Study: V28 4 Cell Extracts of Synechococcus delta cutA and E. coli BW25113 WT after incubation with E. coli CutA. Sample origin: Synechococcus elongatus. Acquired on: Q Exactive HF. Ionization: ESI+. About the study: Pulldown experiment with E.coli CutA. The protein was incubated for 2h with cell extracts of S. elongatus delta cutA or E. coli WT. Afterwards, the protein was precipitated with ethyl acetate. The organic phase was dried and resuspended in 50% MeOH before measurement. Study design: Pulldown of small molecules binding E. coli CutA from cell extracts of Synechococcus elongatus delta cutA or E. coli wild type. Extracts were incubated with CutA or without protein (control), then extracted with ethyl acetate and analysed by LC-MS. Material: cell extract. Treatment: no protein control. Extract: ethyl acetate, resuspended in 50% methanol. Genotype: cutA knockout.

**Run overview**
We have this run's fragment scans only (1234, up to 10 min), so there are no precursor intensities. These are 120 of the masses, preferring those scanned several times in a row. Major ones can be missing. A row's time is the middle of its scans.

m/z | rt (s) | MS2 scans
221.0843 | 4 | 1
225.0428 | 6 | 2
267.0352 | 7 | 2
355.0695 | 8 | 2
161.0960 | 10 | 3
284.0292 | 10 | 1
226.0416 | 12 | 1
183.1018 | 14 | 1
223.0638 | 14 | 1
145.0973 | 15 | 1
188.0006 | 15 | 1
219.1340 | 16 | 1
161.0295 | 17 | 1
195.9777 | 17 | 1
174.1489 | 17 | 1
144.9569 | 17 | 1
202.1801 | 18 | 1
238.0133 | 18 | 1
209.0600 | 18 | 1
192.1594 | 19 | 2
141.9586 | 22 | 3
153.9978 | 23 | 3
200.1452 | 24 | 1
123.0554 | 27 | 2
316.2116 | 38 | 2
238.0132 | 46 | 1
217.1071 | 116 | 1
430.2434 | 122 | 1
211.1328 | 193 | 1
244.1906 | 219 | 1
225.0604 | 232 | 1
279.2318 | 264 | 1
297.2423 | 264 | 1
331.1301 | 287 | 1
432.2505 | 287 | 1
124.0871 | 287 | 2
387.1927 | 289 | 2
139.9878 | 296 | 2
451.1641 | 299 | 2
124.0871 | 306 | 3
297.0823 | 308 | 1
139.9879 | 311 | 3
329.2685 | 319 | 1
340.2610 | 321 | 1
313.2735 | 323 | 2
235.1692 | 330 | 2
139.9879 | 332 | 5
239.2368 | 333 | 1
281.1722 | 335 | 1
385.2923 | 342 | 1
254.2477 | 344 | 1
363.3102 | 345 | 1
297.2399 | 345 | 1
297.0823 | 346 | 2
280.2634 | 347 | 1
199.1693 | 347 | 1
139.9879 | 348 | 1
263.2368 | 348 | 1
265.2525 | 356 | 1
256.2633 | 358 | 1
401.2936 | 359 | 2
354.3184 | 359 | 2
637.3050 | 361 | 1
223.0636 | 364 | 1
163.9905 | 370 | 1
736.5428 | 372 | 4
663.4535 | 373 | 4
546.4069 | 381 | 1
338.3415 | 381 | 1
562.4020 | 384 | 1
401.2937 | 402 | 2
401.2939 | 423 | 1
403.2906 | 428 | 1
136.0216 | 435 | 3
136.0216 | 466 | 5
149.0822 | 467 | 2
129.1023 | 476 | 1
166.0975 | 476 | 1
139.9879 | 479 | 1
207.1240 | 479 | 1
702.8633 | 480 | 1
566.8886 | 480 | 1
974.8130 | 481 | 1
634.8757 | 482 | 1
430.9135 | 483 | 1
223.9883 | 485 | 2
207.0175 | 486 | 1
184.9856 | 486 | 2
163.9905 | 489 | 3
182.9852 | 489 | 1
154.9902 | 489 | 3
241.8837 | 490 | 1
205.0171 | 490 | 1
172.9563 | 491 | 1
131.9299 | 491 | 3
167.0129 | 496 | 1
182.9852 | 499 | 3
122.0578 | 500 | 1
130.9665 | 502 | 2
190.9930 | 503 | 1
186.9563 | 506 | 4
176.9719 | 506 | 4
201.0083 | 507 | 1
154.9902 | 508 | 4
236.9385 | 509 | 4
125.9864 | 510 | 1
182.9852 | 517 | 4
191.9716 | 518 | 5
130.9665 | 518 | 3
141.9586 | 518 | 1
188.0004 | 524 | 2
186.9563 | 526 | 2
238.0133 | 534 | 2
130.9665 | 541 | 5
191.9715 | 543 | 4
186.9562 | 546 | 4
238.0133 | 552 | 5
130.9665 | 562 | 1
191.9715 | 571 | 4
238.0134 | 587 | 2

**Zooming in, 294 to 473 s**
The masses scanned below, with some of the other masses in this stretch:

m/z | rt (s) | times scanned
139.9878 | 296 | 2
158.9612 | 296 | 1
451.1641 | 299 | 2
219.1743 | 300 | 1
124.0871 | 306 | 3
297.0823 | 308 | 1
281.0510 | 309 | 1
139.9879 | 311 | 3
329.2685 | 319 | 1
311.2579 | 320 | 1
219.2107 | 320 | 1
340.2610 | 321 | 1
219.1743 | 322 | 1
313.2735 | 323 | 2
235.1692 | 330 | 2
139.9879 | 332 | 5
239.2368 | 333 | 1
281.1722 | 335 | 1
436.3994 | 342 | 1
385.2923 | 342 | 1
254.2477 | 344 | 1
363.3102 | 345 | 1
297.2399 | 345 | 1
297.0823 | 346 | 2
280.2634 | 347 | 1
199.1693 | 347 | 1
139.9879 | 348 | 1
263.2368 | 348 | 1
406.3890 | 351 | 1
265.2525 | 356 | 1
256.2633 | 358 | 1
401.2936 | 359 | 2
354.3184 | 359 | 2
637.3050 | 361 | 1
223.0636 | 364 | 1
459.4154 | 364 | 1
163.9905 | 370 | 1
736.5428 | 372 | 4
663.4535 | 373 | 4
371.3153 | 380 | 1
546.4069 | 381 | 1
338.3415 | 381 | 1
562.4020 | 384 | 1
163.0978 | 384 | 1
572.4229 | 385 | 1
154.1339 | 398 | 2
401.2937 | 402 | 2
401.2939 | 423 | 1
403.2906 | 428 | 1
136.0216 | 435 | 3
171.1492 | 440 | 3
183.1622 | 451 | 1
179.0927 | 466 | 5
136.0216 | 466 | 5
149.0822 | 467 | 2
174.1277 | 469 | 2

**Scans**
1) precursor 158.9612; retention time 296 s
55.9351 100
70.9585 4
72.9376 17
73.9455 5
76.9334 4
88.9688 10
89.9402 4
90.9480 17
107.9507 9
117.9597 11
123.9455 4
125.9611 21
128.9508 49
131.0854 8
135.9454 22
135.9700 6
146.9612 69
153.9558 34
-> Reads as inorganic or metal-containing ion. (p = 0.80)

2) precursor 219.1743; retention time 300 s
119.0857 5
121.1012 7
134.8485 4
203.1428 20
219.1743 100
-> C15H23O+; most likely C15H22O as [M+H]+. No structure assigned. (p = 0.77).
Assigned peaks:
  119.0857 = C9H11+ (C6H12O lost)
  121.1012 = C9H13+ (C6H10O lost)
  203.1428 = C14H19O+ (CH4 lost)
  219.1743 = precursor
Structure candidates for C15H22O [M+H]+, most likely first:
  Turmerone, CC(C)=CC(=O)CC(C)C1=CCC(C)=CC1 (0.31)
  Tumerone, CC(C)=CC(=O)CC(C)C1=CC=C(C)CC1 (0.05)
  none of these (0.64)

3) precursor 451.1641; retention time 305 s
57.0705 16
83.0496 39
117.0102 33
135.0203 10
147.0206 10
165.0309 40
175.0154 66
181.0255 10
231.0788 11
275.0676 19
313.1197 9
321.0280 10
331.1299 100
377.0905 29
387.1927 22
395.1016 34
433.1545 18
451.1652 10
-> Best ion formula, uncertain: C19H33O8P2+. (p = 0.61).
Assigned peaks:
  57.0705 = C4H9+
  83.0496 = C5H7O+
  135.0203 = C4H8O3P+
  147.0206 = C5H8O3P+
  165.0309 = C5H10O4P+
  175.0154 = C6H8O4P+
  231.0788 = C10H16O4P+
  313.1197 = C15H22O5P+ (C4H11O3P lost)
  433.1545 = C19H31O7P2+ (H2O lost)
  451.1652 = precursor

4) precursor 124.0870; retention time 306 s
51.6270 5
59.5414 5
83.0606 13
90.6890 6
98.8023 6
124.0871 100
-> Composition C6H10N3+; not identified further. A better scan would help confirm this.

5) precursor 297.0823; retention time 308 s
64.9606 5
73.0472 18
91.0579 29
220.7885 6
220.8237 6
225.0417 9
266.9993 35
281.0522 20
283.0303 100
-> Likely iron adduct ion: FeC10H25O4S+. (p = 0.68)

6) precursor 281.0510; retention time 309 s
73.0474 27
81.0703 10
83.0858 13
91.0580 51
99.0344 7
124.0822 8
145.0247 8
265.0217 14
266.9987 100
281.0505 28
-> Reads as siloxane background ion. (p = 0.95)

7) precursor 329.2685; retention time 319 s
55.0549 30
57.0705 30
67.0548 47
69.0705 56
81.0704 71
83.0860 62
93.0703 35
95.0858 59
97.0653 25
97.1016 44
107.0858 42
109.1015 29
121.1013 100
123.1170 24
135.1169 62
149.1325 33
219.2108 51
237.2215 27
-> [M+H]+ of MG 16:1, C19H36O4. (p = 0.98).
Assigned peaks:
  55.0549 = C4H7+
  57.0705 = C4H9+
  67.0548 = C5H7+
  69.0705 = C5H9+
  81.0704 = C6H9+
  83.0860 = C6H11+
  93.0703 = C7H9+
  95.0858 = C7H11+
  97.0653 = C6H9O+
  97.1016 = C7H13+
  107.0858 = C8H11+
  109.1015 = C8H13+
  121.1013 = C9H13+
  123.1170 = C9H15+
  135.1169 = C10H15+
  149.1325 = C11H17+
  219.2108 = C16H27+
  237.2215 = C16H29O+ (C3H8O3 lost)

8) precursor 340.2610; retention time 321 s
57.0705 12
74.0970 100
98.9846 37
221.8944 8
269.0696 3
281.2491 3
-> Tentative formulas, best first: C21H35NNaO+, score 0.09. Fragments with one fitting formula: 74.0970 C4H12N+, 57.0705 C4H9+.

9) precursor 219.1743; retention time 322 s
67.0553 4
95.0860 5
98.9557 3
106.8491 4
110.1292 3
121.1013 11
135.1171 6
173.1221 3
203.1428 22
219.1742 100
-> Composition C15H23O+; not identified further. (p = 0.97).
Assigned peaks:
  67.0553 = C5H7+ (C10H16O lost)
  95.0860 = C7H11+ (C8H12O lost)
  121.1013 = C9H13+ (C6H10O lost)
  135.1171 = C10H15+ (C5H8O lost)
  203.1428 = C14H19O+ (CH4 lost)
  219.1742 = precursor
Structure candidates for C15H22O [M+H]+, most likely first:
  alpha-Atlantone, CC(C)=CC(=O)C=C(C)C1CC=C(C)CC1 (0.11)
  C=C1CCCC(C)(C)C12CC=C(C=O)CC2 (0.08)
  CC1C=CC(=O)C2(C)CCC3C(C12)C3(C)C (0.06)
  C=C1C2CCC(C2)C1(C)CC(=O)C=C(C)C (0.03)
  none of these (0.72)

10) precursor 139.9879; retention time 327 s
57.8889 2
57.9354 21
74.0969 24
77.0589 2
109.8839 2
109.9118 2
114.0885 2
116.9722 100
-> Reads as inorganic or metal-containing ion. A better scan would help confirm this. (p = 0.78)

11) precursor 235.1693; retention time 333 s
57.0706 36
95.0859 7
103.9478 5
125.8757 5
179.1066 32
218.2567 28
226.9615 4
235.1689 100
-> Tentatively 3,5-Ditert-butyl-4-hydroxybenzaldehyde, CC(C)(C)c1cc(C=O)cc(C(C)(C)C)c1O (C15H22O2, [M+H]+). (p = 0.63).
Assigned peaks:
  57.0706 = C4H9+ (C11H14O2 lost)
  95.0859 = C7H11+ (C8H12O2 lost)
  179.1066 = C11H15O2+ (C4H8 lost)
  235.1689 = precursor
Structure candidates for C15H22O2 [M+H]+, most likely first:
  3,5-Ditert-butyl-4-hydroxybenzaldehyde, CC(C)(C)c1cc(C=O)cc(C(C)(C)C)c1O (0.63)
  3,5-Di-tert-butylsalicylaldehyde, CC(C)(C)c1cc(C=O)c(O)c(C(C)(C)C)c1 (0.06)
  none of these (0.31)

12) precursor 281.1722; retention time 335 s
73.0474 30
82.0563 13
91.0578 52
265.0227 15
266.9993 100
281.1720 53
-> Reads as siloxane background ion. (p = 0.95)

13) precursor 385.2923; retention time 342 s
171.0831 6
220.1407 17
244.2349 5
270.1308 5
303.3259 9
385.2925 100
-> Composition C20H42NaO5+; not identified further. This ion alone may not settle the call.

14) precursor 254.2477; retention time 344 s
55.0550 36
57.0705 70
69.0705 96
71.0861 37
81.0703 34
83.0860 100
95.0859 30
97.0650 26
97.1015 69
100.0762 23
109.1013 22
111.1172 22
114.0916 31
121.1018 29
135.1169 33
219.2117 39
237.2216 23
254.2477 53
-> C16H32NO+; most likely C16H31NO as [M+H]+. No structure assigned. (p = 0.75).
Assigned peaks:
  55.0550 = C4H7+ (C12H25NO lost)
  57.0705 = C4H9+ (C12H23NO lost)
  69.0705 = C5H9+ (C11H23NO lost)
  71.0861 = C5H11+ (C11H21NO lost)
  81.0703 = C6H9+ (C10H23NO lost)
  83.0860 = C6H11+ (C10H21NO lost)
  95.0859 = C7H11+ (C9H21NO lost)
  97.0650 = C6H9O+ (C10H23N lost)
  97.1015 = C7H13+ (C9H19NO lost)
  100.0762 = C5H10NO+ (C11H22 lost)
  109.1013 = C8H13+ (C8H19NO lost)
  111.1172 = C8H15+ (C8H17NO lost)
  114.0916 = C6H12NO+ (C10H20 lost)
  121.1018 = C9H13+
  135.1169 = C10H15+
  219.2117 = C16H27+ (H2O + NH3 lost)
  237.2216 = C16H29O+ (NH3 lost)
  254.2477 = precursor

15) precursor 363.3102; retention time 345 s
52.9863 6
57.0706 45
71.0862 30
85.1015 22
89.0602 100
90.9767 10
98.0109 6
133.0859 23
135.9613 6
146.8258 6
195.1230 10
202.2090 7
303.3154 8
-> Likely 3,6,9,12-Tetraoxatetracosan-1-ol, CCCCCCCCCCCCOCCOCCOCCOCCO or a close isomer (C20H42O5, [M+H]+). (p = 0.89). Likely class: Organooxygen compounds.
Assigned peaks:
  57.0706 = C4H9+
  71.0862 = C5H11+
  85.1015 = C6H13+
  195.1230 = C8H19O5+ (C12H24 lost)

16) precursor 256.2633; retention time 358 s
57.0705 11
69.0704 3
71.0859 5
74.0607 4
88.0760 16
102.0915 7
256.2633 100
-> Putatively Palmitamide (C16H33NO, [M+H]+): CCCCCCCCCCCCCCCC(N)=O The spectrum does not place double bonds or branches.
Assigned peaks:
  57.0705 = C4H9+ (C12H25NO lost)
  69.0704 = C5H9+ (C11H25NO lost)
  71.0859 = C5H11+ (C11H23NO lost)
  74.0607 = C3H8NO+ (C13H26 lost)
  88.0760 = C4H10NO+ (C12H24 lost)
  102.0915 = C5H12NO+ (C11H22 lost)
  256.2633 = precursor

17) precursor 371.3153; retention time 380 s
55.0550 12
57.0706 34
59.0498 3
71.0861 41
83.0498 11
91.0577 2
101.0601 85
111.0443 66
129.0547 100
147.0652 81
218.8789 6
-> Level 2: Di(2-ethylhexyl) adipate | C22H42O4 | [M+H]+ | CCCCC(CC)COC(=O)CCCCC(=O)OCC(CC)CCCC.
Assigned peaks:
  55.0550 = C4H7+
  57.0706 = C4H9+ from *CCCC
  71.0861 = C5H11+
  83.0498 = C5H7O+
  101.0601 = C5H9O2+
  111.0443 = C6H7O2+
  129.0547 = C6H9O3+
  147.0652 = C6H11O4+

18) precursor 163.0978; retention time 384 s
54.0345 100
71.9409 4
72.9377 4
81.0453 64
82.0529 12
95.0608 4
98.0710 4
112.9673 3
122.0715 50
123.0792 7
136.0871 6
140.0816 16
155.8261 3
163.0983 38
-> Composition C8H11N4+; not identified further. (p = 1.00).
Assigned peaks:
  54.0345 = C3H4N+ (C5H7N3 lost)
  81.0453 = C4H5N2+ (C4H6N2 lost)
  95.0608 = C5H7N2+ (C3H4N2 lost)
  122.0715 = C6H8N3+ (C2H3N lost)
  136.0871 = C7H10N3+ (HCN lost)
  163.0983 = precursor

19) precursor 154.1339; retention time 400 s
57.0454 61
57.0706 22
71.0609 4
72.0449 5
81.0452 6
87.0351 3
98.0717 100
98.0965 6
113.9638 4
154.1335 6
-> C8H16N3+; most likely C8H15N3 as [M+H]+. No structure assigned. (p = 0.95).
Assigned peaks:
  57.0454 = C2H5N2+ (C6H11N lost)
  57.0706 = C4H9+ (C4H7N3 lost)
  81.0452 = C4H5N2+ (C4H11N lost)
  98.0717 = C4H8N3+ (C4H8 lost)
  98.0965 = C6H12N+ (C2H4N2 lost)
  154.1335 = precursor

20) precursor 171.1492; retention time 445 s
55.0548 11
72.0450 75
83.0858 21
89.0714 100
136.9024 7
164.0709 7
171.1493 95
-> C9H19N2O+; most likely C9H18N2O as [M+H]+. No structure assigned. (p = 0.90).
Assigned peaks:
  55.0548 = C4H7+ (C5H12N2O lost)
  72.0450 = C3H6NO+ (C6H13N lost)
  83.0858 = C6H11+ (C3H8N2O lost)
  89.0714 = C3H9N2O+ (C6H10 lost)
  171.1493 = precursor
Structure candidates for C9H18N2O [M+H]+, most likely first:
  3-Cyclohexyl-1,1-dimethylurea, CN(C)C(=O)NC1CCCCC1 (0.28)
  none of these (0.72)

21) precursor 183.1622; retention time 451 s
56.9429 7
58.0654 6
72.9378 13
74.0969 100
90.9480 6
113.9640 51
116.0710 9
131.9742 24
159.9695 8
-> Fragments with one fitting formula: 74.0969 C4H12N+, 58.0654 C3H8N+.

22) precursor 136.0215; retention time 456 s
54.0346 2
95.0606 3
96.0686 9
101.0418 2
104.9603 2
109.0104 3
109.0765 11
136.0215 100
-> Precursor loses HCN to 109.0104.

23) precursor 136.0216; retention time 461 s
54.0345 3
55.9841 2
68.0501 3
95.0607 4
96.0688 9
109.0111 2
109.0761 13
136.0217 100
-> Best ion formula, uncertain: C7H6NS+.

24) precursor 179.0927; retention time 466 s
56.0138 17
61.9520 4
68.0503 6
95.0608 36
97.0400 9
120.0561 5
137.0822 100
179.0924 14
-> C8H11N4O+; most likely C8H10N4O as [M+H]+. No structure assigned. (p = 0.89).
Assigned peaks:
  56.0138 = C2H2NO+ (C6H9N3 lost)
  68.0503 = C4H6N+ (C4H5N3O lost)
  95.0608 = C5H7N2+ (C3H4N2O lost)
  97.0400 = C4H5N2O+ (C4H6N2 lost)
  120.0561 = C6H6N3+ (C2H5NO lost)
  137.0822 = C6H9N4+ (C2H2O lost)
  179.0924 = precursor

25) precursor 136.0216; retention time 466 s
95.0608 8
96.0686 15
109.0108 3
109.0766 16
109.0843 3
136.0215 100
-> Precursor loses HCN to 109.0108.

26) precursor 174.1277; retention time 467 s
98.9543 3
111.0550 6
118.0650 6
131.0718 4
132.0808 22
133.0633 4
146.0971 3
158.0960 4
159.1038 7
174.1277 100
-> Likely 2,2,4-Trimethyl-1,2-dihydroquinoline, CC1=CC(C)(C)Nc2ccccc21 (C12H15N, [M+H]+). (p = 0.82).
Assigned peaks:
  118.0650 = C8H8N+ (C4H8 lost)
  132.0808 = C9H10N+ (C3H6 lost)
  146.0971 = C10H12N+ (C2H4 lost)
  158.0960 = C11H12N+ (CH4 lost)
  159.1038 = C11H13N+•
  174.1277 = precursor
Structure candidates for C12H15N [M+H]+, most likely first:
  2,2,4-Trimethyl-1,2-dihydroquinoline, CC1=CC(C)(C)Nc2ccccc21 (0.82)
  none of these (0.18)

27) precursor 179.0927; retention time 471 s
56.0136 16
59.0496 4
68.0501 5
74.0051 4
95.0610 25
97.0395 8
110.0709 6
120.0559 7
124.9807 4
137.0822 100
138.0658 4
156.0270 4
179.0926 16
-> C8H11N4O+; most likely C8H10N4O as [M+H]+. No structure assigned. (p = 0.89).
Assigned peaks:
  56.0136 = C2H2NO+ (C6H9N3 lost)
  68.0501 = C4H6N+ (C4H5N3O lost)
  95.0610 = C5H7N2+ (C3H4N2O lost)
  97.0395 = C4H5N2O+ (C4H6N2 lost)
  110.0709 = C5H8N3+ (C3H3NO lost)
  120.0559 = C6H6N3+ (C2H5NO lost)
  137.0822 = C6H9N4+ (C2H2O lost)
  138.0658 = C6H8N3O+ (C2H3N lost)
  179.0926 = precursor

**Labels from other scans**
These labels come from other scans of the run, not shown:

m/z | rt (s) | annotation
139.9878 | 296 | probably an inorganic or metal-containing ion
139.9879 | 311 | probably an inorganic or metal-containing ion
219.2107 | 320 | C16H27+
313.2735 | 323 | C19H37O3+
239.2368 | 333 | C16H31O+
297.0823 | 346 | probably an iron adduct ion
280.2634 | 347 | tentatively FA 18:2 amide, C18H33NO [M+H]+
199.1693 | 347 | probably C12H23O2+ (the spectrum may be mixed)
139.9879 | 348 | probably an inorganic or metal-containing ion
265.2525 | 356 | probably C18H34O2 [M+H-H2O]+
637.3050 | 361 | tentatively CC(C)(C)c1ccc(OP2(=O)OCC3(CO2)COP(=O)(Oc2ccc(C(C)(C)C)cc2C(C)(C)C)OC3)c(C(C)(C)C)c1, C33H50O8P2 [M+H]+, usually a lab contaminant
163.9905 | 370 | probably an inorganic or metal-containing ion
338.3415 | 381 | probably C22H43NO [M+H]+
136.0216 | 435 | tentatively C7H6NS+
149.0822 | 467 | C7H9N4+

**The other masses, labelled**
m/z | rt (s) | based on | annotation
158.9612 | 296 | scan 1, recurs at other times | probably an inorganic or metal-containing ion (perhaps background, or a peak's tail)
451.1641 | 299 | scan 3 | tentatively C19H33O8P2+
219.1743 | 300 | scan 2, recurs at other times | probably C15H22O [M+H]+ (perhaps background, or a peak's tail)
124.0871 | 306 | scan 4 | probably C6H10N3+
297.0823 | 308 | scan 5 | probably an iron adduct ion
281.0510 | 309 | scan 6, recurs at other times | probably a siloxane background ion (perhaps background, or a peak's tail)
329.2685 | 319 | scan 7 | MG 16:1, C19H36O4 [M+H]+
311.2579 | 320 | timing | probably [M+H-H2O]+ of the molecule that gives 329.2685 (MG 16:1)
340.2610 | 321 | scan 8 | unknown
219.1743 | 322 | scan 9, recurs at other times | C15H23O+ (perhaps background, or a peak's tail)
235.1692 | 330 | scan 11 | tentatively 3,5-Ditert-butyl-4-hydroxybenzaldehyde, C15H22O2 [M+H]+, usually a lab contaminant
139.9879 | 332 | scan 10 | probably an inorganic or metal-containing ion
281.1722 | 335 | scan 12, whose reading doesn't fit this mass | unknown
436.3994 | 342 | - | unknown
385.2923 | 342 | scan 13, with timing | probably [M+Na]+ of the molecule that gives 363.3102 (likely 3,6,9,12-Tetraoxatetracosan-1-ol or an isomer), usually a lab contaminant
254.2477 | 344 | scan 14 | probably C16H31NO [M+H]+
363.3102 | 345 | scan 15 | likely 3,6,9,12-Tetraoxatetracosan-1-ol or an isomer, C20H42O5 [M+H]+, usually a lab contaminant
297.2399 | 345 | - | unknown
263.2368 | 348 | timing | probably [M+H-NH3]+ of the molecule that gives 280.2634 (tentatively FA 18:2 amide)
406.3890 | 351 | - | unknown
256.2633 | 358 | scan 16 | putatively Palmitamide or an isomer, C16H33NO [M+H]+, usually a lab contaminant
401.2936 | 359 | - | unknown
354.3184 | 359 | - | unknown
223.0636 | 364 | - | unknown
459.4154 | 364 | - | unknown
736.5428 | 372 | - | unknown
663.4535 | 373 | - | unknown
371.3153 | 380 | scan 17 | putatively Di(2-ethylhexyl) adipate, C22H42O4 [M+H]+, usually a lab contaminant
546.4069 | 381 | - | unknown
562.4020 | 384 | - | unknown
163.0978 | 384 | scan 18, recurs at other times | C8H11N4+ (perhaps background, or a peak's tail)
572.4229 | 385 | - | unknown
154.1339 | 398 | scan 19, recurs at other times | probably C8H15N3 [M+H]+ (perhaps background, or a peak's tail)
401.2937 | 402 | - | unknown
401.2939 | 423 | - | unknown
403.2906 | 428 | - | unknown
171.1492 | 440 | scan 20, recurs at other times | probably C9H18N2O [M+H]+ (perhaps background, or a peak's tail)
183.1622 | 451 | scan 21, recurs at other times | unknown (perhaps background, or a peak's tail)
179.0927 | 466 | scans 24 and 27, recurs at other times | probably C8H10N4O [M+H]+ (perhaps background, or a peak's tail)
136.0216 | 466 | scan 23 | tentatively C7H6NS+
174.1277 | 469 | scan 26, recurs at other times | likely 2,2,4-Trimethyl-1,2-dihydroquinoline, C12H15N [M+H]+, usually a lab contaminant (perhaps background, or a peak's tail)

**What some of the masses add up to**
- At 319 s, 2 masses probably come from one molecule, MG 16:1 (C19H36O4): 329.2685 [M+H]+ and 311.2579 [M+H-H2O]+.
- At 345 s, 2 masses probably come from one molecule, likely 3,6,9,12-Tetraoxatetracosan-1-ol or an isomer (C20H42O5), usually a lab contaminant: 363.3102 [M+H]+ and 385.2923 [M+Na]+.
- At 347 s, 2 masses probably come from one molecule, tentatively FA 18:2 amide (C18H33NO): 280.2634 [M+H]+ and 263.2368 [M+H-NH3]+.